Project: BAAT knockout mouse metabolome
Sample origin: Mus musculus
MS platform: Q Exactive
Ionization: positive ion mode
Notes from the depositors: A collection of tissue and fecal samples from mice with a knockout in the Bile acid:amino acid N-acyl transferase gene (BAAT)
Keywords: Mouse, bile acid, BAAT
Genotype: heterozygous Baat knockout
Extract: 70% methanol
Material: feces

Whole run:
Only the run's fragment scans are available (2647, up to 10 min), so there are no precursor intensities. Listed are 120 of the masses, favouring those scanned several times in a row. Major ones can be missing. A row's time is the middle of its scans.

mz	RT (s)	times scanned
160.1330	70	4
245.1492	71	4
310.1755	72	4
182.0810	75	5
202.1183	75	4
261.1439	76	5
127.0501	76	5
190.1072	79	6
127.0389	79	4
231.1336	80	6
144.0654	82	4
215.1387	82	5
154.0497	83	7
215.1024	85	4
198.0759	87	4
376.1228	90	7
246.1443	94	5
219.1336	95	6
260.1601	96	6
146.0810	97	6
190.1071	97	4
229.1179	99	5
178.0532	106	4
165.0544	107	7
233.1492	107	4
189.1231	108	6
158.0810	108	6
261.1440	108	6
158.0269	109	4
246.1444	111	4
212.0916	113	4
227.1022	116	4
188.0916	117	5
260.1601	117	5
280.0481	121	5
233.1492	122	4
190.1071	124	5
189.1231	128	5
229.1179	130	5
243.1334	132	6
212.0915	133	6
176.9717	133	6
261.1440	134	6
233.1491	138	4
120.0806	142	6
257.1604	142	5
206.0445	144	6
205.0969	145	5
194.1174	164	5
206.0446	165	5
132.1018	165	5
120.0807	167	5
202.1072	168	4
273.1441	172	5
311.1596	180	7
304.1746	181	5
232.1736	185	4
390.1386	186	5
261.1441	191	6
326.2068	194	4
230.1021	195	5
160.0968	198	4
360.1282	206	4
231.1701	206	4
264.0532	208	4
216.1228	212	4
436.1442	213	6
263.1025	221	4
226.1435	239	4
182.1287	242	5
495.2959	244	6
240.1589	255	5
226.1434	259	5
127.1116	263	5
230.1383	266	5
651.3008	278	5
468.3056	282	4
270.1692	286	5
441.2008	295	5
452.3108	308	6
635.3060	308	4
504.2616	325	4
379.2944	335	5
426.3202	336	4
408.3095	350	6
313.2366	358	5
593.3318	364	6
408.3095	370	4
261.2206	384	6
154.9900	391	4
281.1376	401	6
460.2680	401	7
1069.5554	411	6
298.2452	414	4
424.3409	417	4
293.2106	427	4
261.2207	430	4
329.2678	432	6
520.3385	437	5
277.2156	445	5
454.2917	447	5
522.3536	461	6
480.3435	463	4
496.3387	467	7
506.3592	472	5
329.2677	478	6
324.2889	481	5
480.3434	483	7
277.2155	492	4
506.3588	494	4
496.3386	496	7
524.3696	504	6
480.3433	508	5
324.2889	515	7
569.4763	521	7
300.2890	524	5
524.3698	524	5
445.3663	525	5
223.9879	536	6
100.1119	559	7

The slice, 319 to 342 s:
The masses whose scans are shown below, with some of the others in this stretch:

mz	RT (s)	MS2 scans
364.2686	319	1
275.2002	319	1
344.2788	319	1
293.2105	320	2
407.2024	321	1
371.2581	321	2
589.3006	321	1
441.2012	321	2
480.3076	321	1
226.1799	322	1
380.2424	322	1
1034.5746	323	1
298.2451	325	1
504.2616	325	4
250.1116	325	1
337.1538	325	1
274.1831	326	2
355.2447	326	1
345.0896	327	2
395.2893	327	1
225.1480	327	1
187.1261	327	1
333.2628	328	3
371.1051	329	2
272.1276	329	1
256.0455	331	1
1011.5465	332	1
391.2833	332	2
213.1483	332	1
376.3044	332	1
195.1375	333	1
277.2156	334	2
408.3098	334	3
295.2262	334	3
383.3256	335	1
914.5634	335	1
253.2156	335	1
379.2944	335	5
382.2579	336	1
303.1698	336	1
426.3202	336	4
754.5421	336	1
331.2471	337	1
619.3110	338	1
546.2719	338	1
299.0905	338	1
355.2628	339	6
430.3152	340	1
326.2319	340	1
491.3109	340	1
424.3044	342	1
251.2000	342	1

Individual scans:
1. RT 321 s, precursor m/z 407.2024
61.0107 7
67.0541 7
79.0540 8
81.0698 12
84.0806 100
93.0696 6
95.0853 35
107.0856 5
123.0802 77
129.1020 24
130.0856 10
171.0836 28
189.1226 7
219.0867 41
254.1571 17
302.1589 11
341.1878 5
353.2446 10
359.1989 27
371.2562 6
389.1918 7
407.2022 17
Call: Likely formula C18H34N2O4S2 ([M+H]+, ion C18H35N2O4S2+). Class: Carboxylic acids and derivatives.
Annotated peaks: 407.2022 C18H35N2O4S2+ precursor; 389.1918 C18H33N2O3S2+ (loss of H2O); 359.1989 C17H31N2O4S+ (loss of CH4S); 341.1878 C17H29N2O3S+; 254.1571 C14H24NOS+; 219.0867 C10H19OS2+; 189.1226 C8H17N2O3+; 171.0836 C9H15OS+; 130.0856 C6H12NO2+; 129.1020 C6H13N2O+; 123.0802 C8H11O+; 107.0856 C8H11+; 95.0853 C7H11+; 93.0696 C7H9+; 84.0806 C5H10N+; 81.0698 C6H9+; 79.0540 C6H7+; 67.0541 C5H7+; 61.0107 C2H5S+
Candidates for C18H34N2O4S2 [M+H]+, with the chance of each: CSCCC(CCCCC(=O)NCCCCC(NC(C)=O)C(=O)O)SC (in silico): 0.12; none of these: 0.88

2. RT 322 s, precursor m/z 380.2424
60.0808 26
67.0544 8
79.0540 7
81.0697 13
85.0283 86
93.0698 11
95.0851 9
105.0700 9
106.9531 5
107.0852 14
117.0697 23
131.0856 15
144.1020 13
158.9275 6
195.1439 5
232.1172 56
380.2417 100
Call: Level 3: CAR 14:4;O | C21H33NO5 | [M+H]+.
Annotated peaks: 380.2417 C21H34NO5+ precursor; 232.1172 C10H18NO5+; 144.1020 C7H14NO2+; 131.0856 C10H11+; 117.0697 C9H9+; 107.0852 C8H11+; 105.0700 C8H9+; 95.0851 C7H11+; 93.0698 C7H9+; 85.0283 C4H5O2+; 81.0697 C6H9+; 79.0540 C6H7+; 67.0544 C5H7+; 60.0808 C3H10N+

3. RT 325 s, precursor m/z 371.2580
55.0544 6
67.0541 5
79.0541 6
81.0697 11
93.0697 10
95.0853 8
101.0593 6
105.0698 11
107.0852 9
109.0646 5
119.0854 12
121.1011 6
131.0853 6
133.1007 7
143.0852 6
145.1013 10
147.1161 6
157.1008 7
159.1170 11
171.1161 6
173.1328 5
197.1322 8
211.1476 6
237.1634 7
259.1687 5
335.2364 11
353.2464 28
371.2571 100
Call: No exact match. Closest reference: Deoxycholic acid, CC(CCC(=O)O)C1CCC2C3CCC4CC(O)CCC4(C)C3CC(O)C12C ([M+H-H2O]+ 375.2894), shifted by -4.0313 (-H4). That gives C24H35O3+. The link is tentative.
Annotated peaks: 371.2571 C24H35O3+ precursor; 353.2464 C24H33O2+ (loss of H2O); 335.2364 C24H31O+ (loss of 2 H2O); 211.1476 C16H19+; 197.1322 C15H17+; 173.1328 C13H17+; 171.1161 C13H15+; 159.1170 C12H15+; 157.1008 C12H13+; 147.1161 C11H15+; 145.1013 C11H13+; 143.0852 C11H11+; 133.1007 C10H13+; 131.0853 C10H11+; 121.1011 C9H13+; 119.0854 C9H11+; 107.0852 C8H11+; 105.0698 C8H9+; 95.0853 C7H11+; 93.0697 C7H9+; 81.0697 C6H9+; 79.0541 C6H7+; 67.0541 C5H7+; 55.0544 C4H7+

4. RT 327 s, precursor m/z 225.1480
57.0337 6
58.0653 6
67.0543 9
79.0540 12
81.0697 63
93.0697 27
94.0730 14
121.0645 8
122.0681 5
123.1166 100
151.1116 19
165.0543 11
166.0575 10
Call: Ion formula C13H21O3+; adduct and structure open.
Annotated peaks: 151.1116 C10H15O+ (loss of C3H6O2); 123.1166 C9H15+; 121.0645 C8H9O+; 93.0697 C7H9+; 81.0697 C6H9+; 79.0540 C6H7+; 67.0543 C5H7+; 57.0337 C3H5O+

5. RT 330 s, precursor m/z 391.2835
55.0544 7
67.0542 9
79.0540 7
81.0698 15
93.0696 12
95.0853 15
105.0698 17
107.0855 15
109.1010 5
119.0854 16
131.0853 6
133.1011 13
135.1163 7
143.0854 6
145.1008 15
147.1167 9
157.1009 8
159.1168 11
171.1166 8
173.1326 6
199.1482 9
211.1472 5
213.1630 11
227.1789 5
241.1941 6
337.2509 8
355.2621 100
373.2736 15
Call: Ion formula C24H39O4+; adduct and structure open. Class: Steroids and steroid derivatives.
Annotated peaks: 373.2736 C24H37O3+ (loss of H2O); 355.2621 C24H35O2+ (loss of 2 H2O); 337.2509 C24H33O+ (loss of 3 H2O); 241.1941 C18H25+; 227.1789 C17H23+; 213.1630 C16H21+; 211.1472 C16H19+; 199.1482 C15H19+; 173.1326 C13H17+; 171.1166 C13H15+; 159.1168 C12H15+; 157.1009 C12H13+; 147.1167 C11H15+; 145.1008 C11H13+; 143.0854 C11H11+; 135.1163 C10H15+; 133.1011 C10H13+; 131.0853 C10H11+; 119.0854 C9H11+; 109.1010 C8H13+; 107.0855 C8H11+; 105.0698 C8H9+; 95.0853 C7H11+; 93.0696 C7H9+; 81.0698 C6H9+; 79.0540 C6H7+; 67.0542 C5H7+; 55.0544 C4H7+

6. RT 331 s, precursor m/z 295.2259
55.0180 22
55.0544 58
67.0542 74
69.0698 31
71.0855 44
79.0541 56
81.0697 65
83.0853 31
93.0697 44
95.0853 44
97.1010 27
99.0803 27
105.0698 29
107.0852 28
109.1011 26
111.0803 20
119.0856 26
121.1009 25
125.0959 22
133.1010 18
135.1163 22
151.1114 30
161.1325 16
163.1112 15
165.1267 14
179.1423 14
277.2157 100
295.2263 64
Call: Ion formula C18H31O3+; adduct and structure open.
Annotated peaks: 295.2263 C18H31O3+ precursor; 277.2157 C18H29O2+ (loss of H2O); 179.1423 C12H19O+; 165.1267 C11H17O+; 163.1112 C11H15O+; 161.1325 C12H17+; 151.1114 C10H15O+; 135.1163 C10H15+; 133.1010 C10H13+; 125.0959 C8H13O+; 121.1009 C9H13+; 119.0856 C9H11+; 111.0803 C7H11O+; 109.1011 C8H13+; 107.0852 C8H11+; 105.0698 C8H9+; 99.0803 C6H11O+; 97.1010 C7H13+; 95.0853 C7H11+; 93.0697 C7H9+; 83.0853 C6H11+; 81.0697 C6H9+; 79.0541 C6H7+; 71.0855 C5H11+; 69.0698 C5H9+; 67.0542 C5H7+; 55.0544 C4H7+; 55.0180 C3H3O+

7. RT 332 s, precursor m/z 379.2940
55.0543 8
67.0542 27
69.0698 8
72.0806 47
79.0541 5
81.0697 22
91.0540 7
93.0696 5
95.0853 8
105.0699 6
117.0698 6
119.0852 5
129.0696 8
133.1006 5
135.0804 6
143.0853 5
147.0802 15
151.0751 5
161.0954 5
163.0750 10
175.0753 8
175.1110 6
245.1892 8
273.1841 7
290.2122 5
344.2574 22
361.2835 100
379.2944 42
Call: Likely formula C22H38N2O3 ([M+H]+, ion C22H39N2O3+).
Annotated peaks: 379.2944 C22H39N2O3+ precursor; 361.2835 C22H37N2O2+ (loss of H2O); 344.2574 C22H34NO2+ (loss of H2O + NH3); 245.1892 C17H25O+; 175.1110 C12H15O+; 175.0753 C11H11O2+; 163.0750 C10H11O2+; 161.0954 C11H13O+; 151.0751 C9H11O2+; 147.0802 C10H11O+; 143.0853 C11H11+; 135.0804 C9H11O+; 133.1006 C10H13+; 129.0696 C10H9+; 119.0852 C9H11+; 117.0698 C9H9+; 105.0699 C8H9+; 95.0853 C7H11+; 93.0696 C7H9+; 91.0540 C7H7+; 81.0697 C6H9+; 79.0541 C6H7+; 72.0806 C4H10N+; 69.0698 C5H9+; 67.0542 C5H7+; 55.0543 C4H7+

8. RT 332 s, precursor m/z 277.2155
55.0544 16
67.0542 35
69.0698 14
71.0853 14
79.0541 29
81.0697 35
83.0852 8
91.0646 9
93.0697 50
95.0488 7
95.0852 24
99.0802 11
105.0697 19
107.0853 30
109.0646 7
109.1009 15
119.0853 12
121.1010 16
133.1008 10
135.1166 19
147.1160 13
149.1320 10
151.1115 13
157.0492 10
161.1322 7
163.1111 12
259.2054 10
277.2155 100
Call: Ion formula C18H29O2+; adduct and structure open.
Annotated peaks: 277.2155 C18H29O2+ precursor; 259.2054 C18H27O+ (loss of H2O); 163.1111 C11H15O+; 161.1322 C12H17+; 151.1115 C10H15O+; 149.1320 C11H17+; 147.1160 C11H15+; 135.1166 C10H15+; 133.1008 C10H13+; 121.1010 C9H13+; 119.0853 C9H11+; 109.1009 C8H13+; 109.0646 C7H9O+; 107.0853 C8H11+; 105.0697 C8H9+; 99.0802 C6H11O+; 95.0852 C7H11+; 95.0488 C6H7O+; 93.0697 C7H9+; 83.0852 C6H11+; 81.0697 C6H9+; 79.0541 C6H7+; 71.0853 C5H11+; 69.0698 C5H9+; 67.0542 C5H7+; 55.0544 C4H7+

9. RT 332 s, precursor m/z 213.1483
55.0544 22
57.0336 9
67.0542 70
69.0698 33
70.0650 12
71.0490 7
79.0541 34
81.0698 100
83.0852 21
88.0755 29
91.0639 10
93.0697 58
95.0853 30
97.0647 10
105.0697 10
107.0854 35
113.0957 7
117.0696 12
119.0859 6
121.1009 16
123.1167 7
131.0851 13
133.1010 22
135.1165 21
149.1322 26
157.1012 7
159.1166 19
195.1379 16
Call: The ion is best explained as C12H21O3+.
Annotated peaks: 195.1379 C12H19O2+ (loss of H2O); 159.1166 C12H15+ (loss of 3 H2O); 149.1322 C11H17+ (loss of CH2O2 + H2O); 135.1165 C10H15+ (loss of C2H6O3); 133.1010 C10H13+; 131.0851 C10H11+; 123.1167 C9H15+ (loss of C3H6O3); 121.1009 C9H13+ (loss of C3H8O3); 119.0859 C9H11+; 117.0696 C9H9+; 113.0957 C7H13O+; 107.0854 C8H11+; 105.0697 C8H9+; 97.0647 C6H9O+; 95.0853 C7H11+; 93.0697 C7H9+; 83.0852 C6H11+; 81.0698 C6H9+; 79.0541 C6H7+; 71.0490 C4H7O+; 69.0698 C5H9+; 67.0542 C5H7+; 57.0336 C3H5O+; 55.0544 C4H7+

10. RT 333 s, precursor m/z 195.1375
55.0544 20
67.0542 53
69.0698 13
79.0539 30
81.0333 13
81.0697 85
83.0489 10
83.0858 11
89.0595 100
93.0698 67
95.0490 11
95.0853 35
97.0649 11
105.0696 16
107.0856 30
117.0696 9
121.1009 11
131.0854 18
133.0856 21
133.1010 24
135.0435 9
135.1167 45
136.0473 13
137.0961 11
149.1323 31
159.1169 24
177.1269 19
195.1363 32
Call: Ion formula C12H19O2+; adduct and structure open.
Annotated peaks: 195.1363 C12H19O2+ precursor; 177.1269 C12H17O+ (loss of H2O); 159.1169 C12H15+ (loss of 2 H2O); 149.1323 C11H17+ (loss of CH2O2); 137.0961 C9H13O+ (loss of C3H6O); 135.1167 C10H15+ (loss of C2H4O2); 133.1010 C10H13+ (loss of C2H6O2); 131.0854 C10H11+; 121.1009 C9H13+ (loss of C3H6O2); 117.0696 C9H9+; 107.0856 C8H11+ (loss of C4H8O2); 105.0696 C8H9+ (loss of C4H10O2); 97.0649 C6H9O+ (loss of C6H10O); 95.0853 C7H11+; 95.0490 C6H7O+; 93.0698 C7H9+; 83.0858 C6H11+; 83.0489 C5H7O+; 81.0697 C6H9+; 81.0333 C5H5O+; 79.0539 C6H7+; 69.0698 C5H9+; 67.0542 C5H7+; 55.0544 C4H7+

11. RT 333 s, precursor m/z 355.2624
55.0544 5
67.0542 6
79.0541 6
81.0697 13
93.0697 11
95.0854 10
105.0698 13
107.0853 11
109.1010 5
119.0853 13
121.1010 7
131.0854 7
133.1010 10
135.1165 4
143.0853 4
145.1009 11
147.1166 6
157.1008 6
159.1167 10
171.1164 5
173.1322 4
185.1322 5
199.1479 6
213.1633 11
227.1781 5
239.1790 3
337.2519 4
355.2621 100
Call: Ion formula C24H35O2+; adduct and structure open. Class: Steroids and steroid derivatives. May be an in-source fragment.
Annotated peaks: 355.2621 C24H35O2+ precursor; 337.2519 C24H33O+ (loss of H2O); 239.1790 C18H23+; 227.1781 C17H23+; 213.1633 C16H21+; 199.1479 C15H19+; 185.1322 C14H17+; 173.1322 C13H17+; 171.1164 C13H15+; 159.1167 C12H15+; 157.1008 C12H13+; 147.1166 C11H15+; 145.1009 C11H13+; 143.0853 C11H11+; 135.1165 C10H15+; 133.1010 C10H13+; 131.0854 C10H11+; 121.1010 C9H13+; 119.0853 C9H11+; 109.1010 C8H13+; 107.0853 C8H11+; 105.0698 C8H9+; 95.0854 C7H11+; 93.0697 C7H9+; 81.0697 C6H9+; 79.0541 C6H7+; 67.0542 C5H7+; 55.0544 C4H7+

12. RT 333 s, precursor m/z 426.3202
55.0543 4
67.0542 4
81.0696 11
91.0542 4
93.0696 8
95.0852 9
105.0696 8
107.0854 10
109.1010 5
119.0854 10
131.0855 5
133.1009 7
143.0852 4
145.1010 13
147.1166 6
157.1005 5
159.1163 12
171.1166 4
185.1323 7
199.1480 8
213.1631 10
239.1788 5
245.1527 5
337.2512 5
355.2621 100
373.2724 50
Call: Neutral formula C24H40O5 ([M+NH4]+); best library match cholic acid, SMILES CC(CCC(=O)O)C1CCC2C3C(O)CC4CC(O)CCC4(C)C3CC(O)C12C. Belongs to Lipids and lipid-like molecules / Steroids and steroid derivatives.
Annotated peaks: 373.2724 C24H37O3+ (loss of 2 H2O + NH3); 355.2621 C24H35O2+; 337.2512 C24H33O+; 213.1631 C16H21+; 199.1480 C15H19+; 185.1323 C14H17+; 171.1166 C13H15+; 159.1163 C12H15+; 157.1005 C12H13+; 147.1166 C11H15+; 145.1010 C11H13+; 143.0852 C11H11+; 133.1009 C10H13+; 131.0855 C10H11+; 119.0854 C9H11+; 109.1010 C8H13+; 107.0854 C8H11+; 105.0696 C8H9+; 95.0852 C7H11+; 93.0696 C7H9+; 91.0542 C7H7+; 81.0696 C6H9+; 67.0542 C5H7+; 55.0543 C4H7+

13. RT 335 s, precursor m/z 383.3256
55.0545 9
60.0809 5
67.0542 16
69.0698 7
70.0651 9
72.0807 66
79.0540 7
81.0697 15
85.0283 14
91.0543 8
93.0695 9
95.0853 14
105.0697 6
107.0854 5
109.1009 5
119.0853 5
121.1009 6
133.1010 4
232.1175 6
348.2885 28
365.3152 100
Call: Likely formula C22H42N2O3 ([M+H]+, ion C22H43N2O3+).
Annotated peaks: 365.3152 C22H41N2O2+ (loss of H2O); 348.2885 C22H38NO2+ (loss of H2O + NH3); 133.1010 C10H13+; 121.1009 C9H13+; 119.0853 C9H11+; 109.1009 C8H13+; 107.0854 C8H11+; 105.0697 C8H9+; 95.0853 C7H11+; 93.0695 C7H9+; 91.0543 C7H7+; 85.0283 C4H5O2+; 81.0697 C6H9+; 79.0540 C6H7+; 72.0807 C4H10N+; 70.0651 C4H8N+; 69.0698 C5H9+; 67.0542 C5H7+; 60.0809 C3H10N+; 55.0545 C4H7+

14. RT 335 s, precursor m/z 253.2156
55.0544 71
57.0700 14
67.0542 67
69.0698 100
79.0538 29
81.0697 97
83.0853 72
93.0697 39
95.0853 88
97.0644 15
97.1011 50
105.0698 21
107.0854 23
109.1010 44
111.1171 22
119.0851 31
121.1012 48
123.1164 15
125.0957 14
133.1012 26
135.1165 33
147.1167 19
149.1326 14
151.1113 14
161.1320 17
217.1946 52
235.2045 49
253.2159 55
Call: Ion formula C16H29O2+; adduct and structure open. Class: Fatty Acyls.
Annotated peaks: 253.2159 C16H29O2+ precursor; 235.2045 C16H27O+ (loss of H2O); 217.1946 C16H25+ (loss of 2 H2O); 151.1113 C10H15O+; 149.1326 C11H17+; 135.1165 C10H15+; 133.1012 C10H13+; 125.0957 C8H13O+; 123.1164 C9H15+; 121.1012 C9H13+; 119.0851 C9H11+; 111.1171 C8H15+; 109.1010 C8H13+; 107.0854 C8H11+; 105.0698 C8H9+; 97.1011 C7H13+; 97.0644 C6H9O+; 95.0853 C7H11+; 93.0697 C7H9+; 83.0853 C6H11+; 81.0697 C6H9+; 79.0538 C6H7+; 69.0698 C5H9+; 67.0542 C5H7+; 57.0700 C4H9+; 55.0544 C4H7+

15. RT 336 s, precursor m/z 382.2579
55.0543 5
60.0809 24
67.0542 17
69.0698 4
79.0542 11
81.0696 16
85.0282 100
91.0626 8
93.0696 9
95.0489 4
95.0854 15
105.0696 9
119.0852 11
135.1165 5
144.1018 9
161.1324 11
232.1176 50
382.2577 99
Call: Level 3: CAR 14:3;O | C21H35NO5 | [M+H]+. The places of the oxygens and of any double bond are not determined.
Annotated peaks: 382.2577 C21H36NO5+ precursor; 232.1176 C10H18NO5+; 161.1324 C12H17+; 144.1018 C7H14NO2+; 135.1165 C10H15+; 119.0852 C9H11+; 105.0696 C8H9+; 95.0854 C7H11+; 95.0489 C6H7O+; 93.0696 C7H9+; 85.0282 C4H5O2+; 81.0696 C6H9+; 79.0542 C6H7+; 69.0698 C5H9+; 67.0542 C5H7+; 60.0809 C3H10N+; 55.0543 C4H7+

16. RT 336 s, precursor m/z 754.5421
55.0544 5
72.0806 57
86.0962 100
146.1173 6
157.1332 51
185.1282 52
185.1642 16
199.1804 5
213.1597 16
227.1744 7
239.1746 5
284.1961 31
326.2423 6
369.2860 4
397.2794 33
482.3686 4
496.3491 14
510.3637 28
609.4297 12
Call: Likely formula C38H71N7O8 ([M+H]+, ion C38H72N7O8+).
Annotated peaks: 510.3637 C26H48N5O5+; 496.3491 C25H46N5O5+; 369.2860 C19H37N4O3+; 326.2423 C17H32N3O3+; 284.1961 C14H26N3O3+; 239.1746 C13H23N2O2+; 227.1744 C12H23N2O2+; 213.1597 C11H21N2O2+; 199.1804 C11H23N2O+; 185.1642 C10H21N2O+; 185.1282 C9H17N2O2+; 157.1332 C8H17N2O+; 146.1173 C7H16NO2+; 86.0962 C5H12N+; 72.0806 C4H10N+; 55.0544 C4H7+

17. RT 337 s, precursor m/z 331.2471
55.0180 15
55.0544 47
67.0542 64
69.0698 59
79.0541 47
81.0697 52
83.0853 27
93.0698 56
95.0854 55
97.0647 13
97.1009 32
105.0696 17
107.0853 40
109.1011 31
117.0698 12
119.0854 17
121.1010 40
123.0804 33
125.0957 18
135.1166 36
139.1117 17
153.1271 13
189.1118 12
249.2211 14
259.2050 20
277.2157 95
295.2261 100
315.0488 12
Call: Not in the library, but it fragments like FA 18:2;O offset by +34.0055 = +H2O2. So [M+H]+ of C18H34O5. The formula is firmer than the structure.
Annotated peaks: 295.2261 C18H31O3+ (loss of 2 H2O); 277.2157 C18H29O2+ (loss of 3 H2O); 189.1118 C9H17O4+; 153.1271 C10H17O+; 139.1117 C9H15O+; 135.1166 C10H15+; 125.0957 C8H13O+; 121.1010 C9H13+; 119.0854 C9H11+; 109.1011 C8H13+; 107.0853 C8H11+; 105.0696 C8H9+; 97.1009 C7H13+; 97.0647 C6H9O+; 95.0854 C7H11+; 93.0698 C7H9+; 83.0853 C6H11+; 81.0697 C6H9+; 79.0541 C6H7+; 69.0698 C5H9+; 67.0542 C5H7+; 55.0544 C4H7+; 55.0180 C3H3O+

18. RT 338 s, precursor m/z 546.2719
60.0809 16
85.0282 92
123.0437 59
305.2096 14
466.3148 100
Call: Likely formula C26H43NO9S ([M+H]+, ion C26H44NO9S+).
Annotated peaks: 466.3148 C26H44NO6+ (loss of SO3); 305.2096 C19H29O3+; 123.0437 C7H7O2+; 85.0282 C4H5O2+; 60.0809 C3H10N+
Candidates for C26H43NO9S [M+H]+, with the chance of each: C[N+](C)(C)CC(CC(=O)[O-])OC(=O)CCCCCCCCCCCCc1cc(O)cc(OS(=O)(=O)O)c1 (in silico): 0.22; none of these: 0.78

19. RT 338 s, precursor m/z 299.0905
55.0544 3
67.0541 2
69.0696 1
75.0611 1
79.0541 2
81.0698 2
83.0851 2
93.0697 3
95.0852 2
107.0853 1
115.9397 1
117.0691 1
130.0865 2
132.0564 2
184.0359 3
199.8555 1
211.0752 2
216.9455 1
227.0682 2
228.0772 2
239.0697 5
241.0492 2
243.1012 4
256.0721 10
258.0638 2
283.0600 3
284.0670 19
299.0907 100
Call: Ion formula C17H15O5+; adduct and structure open. Class: Isoflavonoids.
Annotated peaks: 299.0907 C17H15O5+ precursor; 284.0670 C16H12O5+•; 283.0600 C16H11O5+ (loss of CH4); 256.0721 C15H12O4+•; 243.1012 C15H15O3+ (loss of C2O2); 241.0492 C14H9O4+ (loss of C3H6O); 239.0697 C15H11O3+ (loss of C2H4O2); 228.0772 C14H12O3+•; 211.0752 C14H11O2+ (loss of C3H4O3); 184.0359 C8H8O5+•; 132.0564 C9H8O+•; 117.0691 C9H9+; 93.0697 C7H9+; 81.0698 C6H9+; 79.0541 C6H7+; 69.0696 C5H9+; 67.0541 C5H7+; 55.0544 C4H7+

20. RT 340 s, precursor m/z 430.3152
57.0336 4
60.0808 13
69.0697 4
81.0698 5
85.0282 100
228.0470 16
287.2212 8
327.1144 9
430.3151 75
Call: [M+H]+ of CAR 16:1;O2, C23H43NO6 (rule-based lipid annotation). The places of the oxygens and of any double bond are not determined.
Annotated peaks: 430.3151 C23H44NO6+ precursor; 287.2212 C16H31O4+; 85.0282 C4H5O2+; 81.0698 C6H9+; 69.0697 C5H9+; 60.0808 C3H10N+; 57.0336 C3H5O+

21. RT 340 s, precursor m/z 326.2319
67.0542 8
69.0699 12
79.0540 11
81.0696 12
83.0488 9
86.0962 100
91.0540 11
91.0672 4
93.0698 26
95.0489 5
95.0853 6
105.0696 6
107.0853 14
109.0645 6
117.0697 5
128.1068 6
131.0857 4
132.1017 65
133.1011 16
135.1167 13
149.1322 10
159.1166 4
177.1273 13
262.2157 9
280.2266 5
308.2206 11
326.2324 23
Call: Likely formula C18H31NO4 ([M+H]+, ion C18H32NO4+). Class: Carboxylic acids and derivatives.
Annotated peaks: 326.2324 C18H32NO4+ precursor; 308.2206 C18H30NO3+ (loss of H2O); 280.2266 C17H30NO2+ (loss of CH2O2); 262.2157 C17H28NO+ (loss of CH2O2 + H2O); 177.1273 C12H17O+; 159.1166 C12H15+; 149.1322 C11H17+; 135.1167 C10H15+; 133.1011 C10H13+; 132.1017 C6H14NO2+; 131.0857 C10H11+; 128.1068 C7H14NO+; 117.0697 C9H9+; 109.0645 C7H9O+; 107.0853 C8H11+; 105.0696 C8H9+; 95.0853 C7H11+; 95.0489 C6H7O+; 93.0698 C7H9+; 91.0540 C7H7+; 86.0962 C5H12N+; 83.0488 C5H7O+; 81.0696 C6H9+; 79.0540 C6H7+; 69.0699 C5H9+; 67.0542 C5H7+
Candidates for C18H31NO4 [M+H]+, with the chance of each: N-<9,10-dihydrojasmonoyl>-(S)-isoleucine, CCCCCC1C(=O)CCC1CC(=O)NC(C(=O)O)C(C)CC: 0.21; none of these: 0.79

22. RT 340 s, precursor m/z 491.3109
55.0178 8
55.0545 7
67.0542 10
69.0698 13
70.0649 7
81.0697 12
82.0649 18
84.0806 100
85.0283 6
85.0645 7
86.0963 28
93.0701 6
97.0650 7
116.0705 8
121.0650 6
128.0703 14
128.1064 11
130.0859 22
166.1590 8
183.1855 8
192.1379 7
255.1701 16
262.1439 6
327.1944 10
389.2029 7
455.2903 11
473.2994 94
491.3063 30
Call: Ion formula C27H43N2O6+; adduct and structure open.
Annotated peaks: 491.3063 C27H43N2O6+ precursor; 473.2994 C27H41N2O5+ (loss of H2O); 455.2903 C27H39N2O4+ (loss of 2 H2O); 327.1944 C21H27O3+; 262.1439 C15H20NO3+; 255.1701 C13H23N2O3+; 192.1379 C12H18NO+; 183.1855 C11H23N2+; 166.1590 C11H20N+; 130.0859 C6H12NO2+; 128.1064 C7H14NO+; 128.0703 C6H10NO2+; 121.0650 C8H9O+; 116.0705 C5H10NO2+; 97.0650 C6H9O+; 93.0701 C7H9+; 86.0963 C5H12N+; 85.0645 C5H9O+; 85.0283 C4H5O2+; 84.0806 C5H10N+; 82.0649 C5H8N+; 81.0697 C6H9+; 70.0649 C4H8N+; 69.0698 C5H9+; 67.0542 C5H7+; 55.0545 C4H7+; 55.0178 C3H3O+

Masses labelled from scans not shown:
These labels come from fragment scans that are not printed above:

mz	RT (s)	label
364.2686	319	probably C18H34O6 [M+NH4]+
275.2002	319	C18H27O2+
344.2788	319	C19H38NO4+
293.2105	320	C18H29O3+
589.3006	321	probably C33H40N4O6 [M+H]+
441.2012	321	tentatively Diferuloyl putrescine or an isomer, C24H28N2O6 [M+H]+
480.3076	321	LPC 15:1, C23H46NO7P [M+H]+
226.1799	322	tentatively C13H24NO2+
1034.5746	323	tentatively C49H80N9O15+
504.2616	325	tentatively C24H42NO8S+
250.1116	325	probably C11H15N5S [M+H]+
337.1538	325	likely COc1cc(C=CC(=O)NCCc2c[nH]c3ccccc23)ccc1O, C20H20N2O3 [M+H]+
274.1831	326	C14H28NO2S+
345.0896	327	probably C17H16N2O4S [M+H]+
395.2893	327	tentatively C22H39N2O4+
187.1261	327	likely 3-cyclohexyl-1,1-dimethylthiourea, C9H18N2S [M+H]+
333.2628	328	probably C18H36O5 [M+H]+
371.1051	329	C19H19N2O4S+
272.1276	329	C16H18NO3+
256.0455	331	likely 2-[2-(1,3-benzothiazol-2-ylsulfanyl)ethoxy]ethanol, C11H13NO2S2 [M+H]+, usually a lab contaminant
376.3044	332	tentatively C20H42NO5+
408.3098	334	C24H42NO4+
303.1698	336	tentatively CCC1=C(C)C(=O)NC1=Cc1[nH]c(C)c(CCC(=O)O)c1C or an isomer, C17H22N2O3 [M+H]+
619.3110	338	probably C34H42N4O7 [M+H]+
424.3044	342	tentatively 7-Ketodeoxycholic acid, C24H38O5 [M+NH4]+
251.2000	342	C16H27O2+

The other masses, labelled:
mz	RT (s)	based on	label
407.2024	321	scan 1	probably C18H34N2O4S2 [M+H]+
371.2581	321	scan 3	C24H35O3+
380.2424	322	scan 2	CAR 14:4;O, C21H33NO5 [M+H]+
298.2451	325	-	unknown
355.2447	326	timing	probably [M+Na]+ of the molecule that gives 333.2628 (C18H36O5)
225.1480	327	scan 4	C13H21O3+
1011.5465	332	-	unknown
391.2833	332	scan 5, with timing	probably [M+H-H2O]+ of the molecule that gives 426.3202 (putatively cholic acid)
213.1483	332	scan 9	C12H21O3+
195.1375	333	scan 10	C12H19O2+
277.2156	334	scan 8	C18H29O2+
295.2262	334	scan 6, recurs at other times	C18H31O3+ (perhaps background, or a peak's tail)
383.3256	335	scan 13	probably C22H42N2O3 [M+H]+
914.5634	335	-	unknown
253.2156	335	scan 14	C16H29O2+
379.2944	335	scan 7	probably C22H38N2O3 [M+H]+
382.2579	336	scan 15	CAR 14:3;O, C21H35NO5 [M+H]+
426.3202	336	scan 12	putatively cholic acid, C24H40O5 [M+NH4]+
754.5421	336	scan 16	probably C38H71N7O8 [M+H]+
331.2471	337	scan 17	probably C18H34O5 [M+H]+
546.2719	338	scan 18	probably C26H43NO9S [M+H]+
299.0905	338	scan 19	C17H15O5+
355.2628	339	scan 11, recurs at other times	C24H35O2+ (perhaps background, or a peak's tail)
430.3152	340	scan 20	CAR 16:1;O2, C23H43NO6 [M+H]+
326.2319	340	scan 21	probably C18H31NO4 [M+H]+
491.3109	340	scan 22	C27H43N2O6+

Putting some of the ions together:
- At 328 s, 2 masses probably come from one molecule, C18H36O5: 333.2628 [M+H]+ and 355.2447 [M+Na]+.
- At 336 s, 2 masses probably come from one molecule, putatively cholic acid (C24H40O5): 426.3202 [M+NH4]+ and 391.2833 [M+H-H2O]+.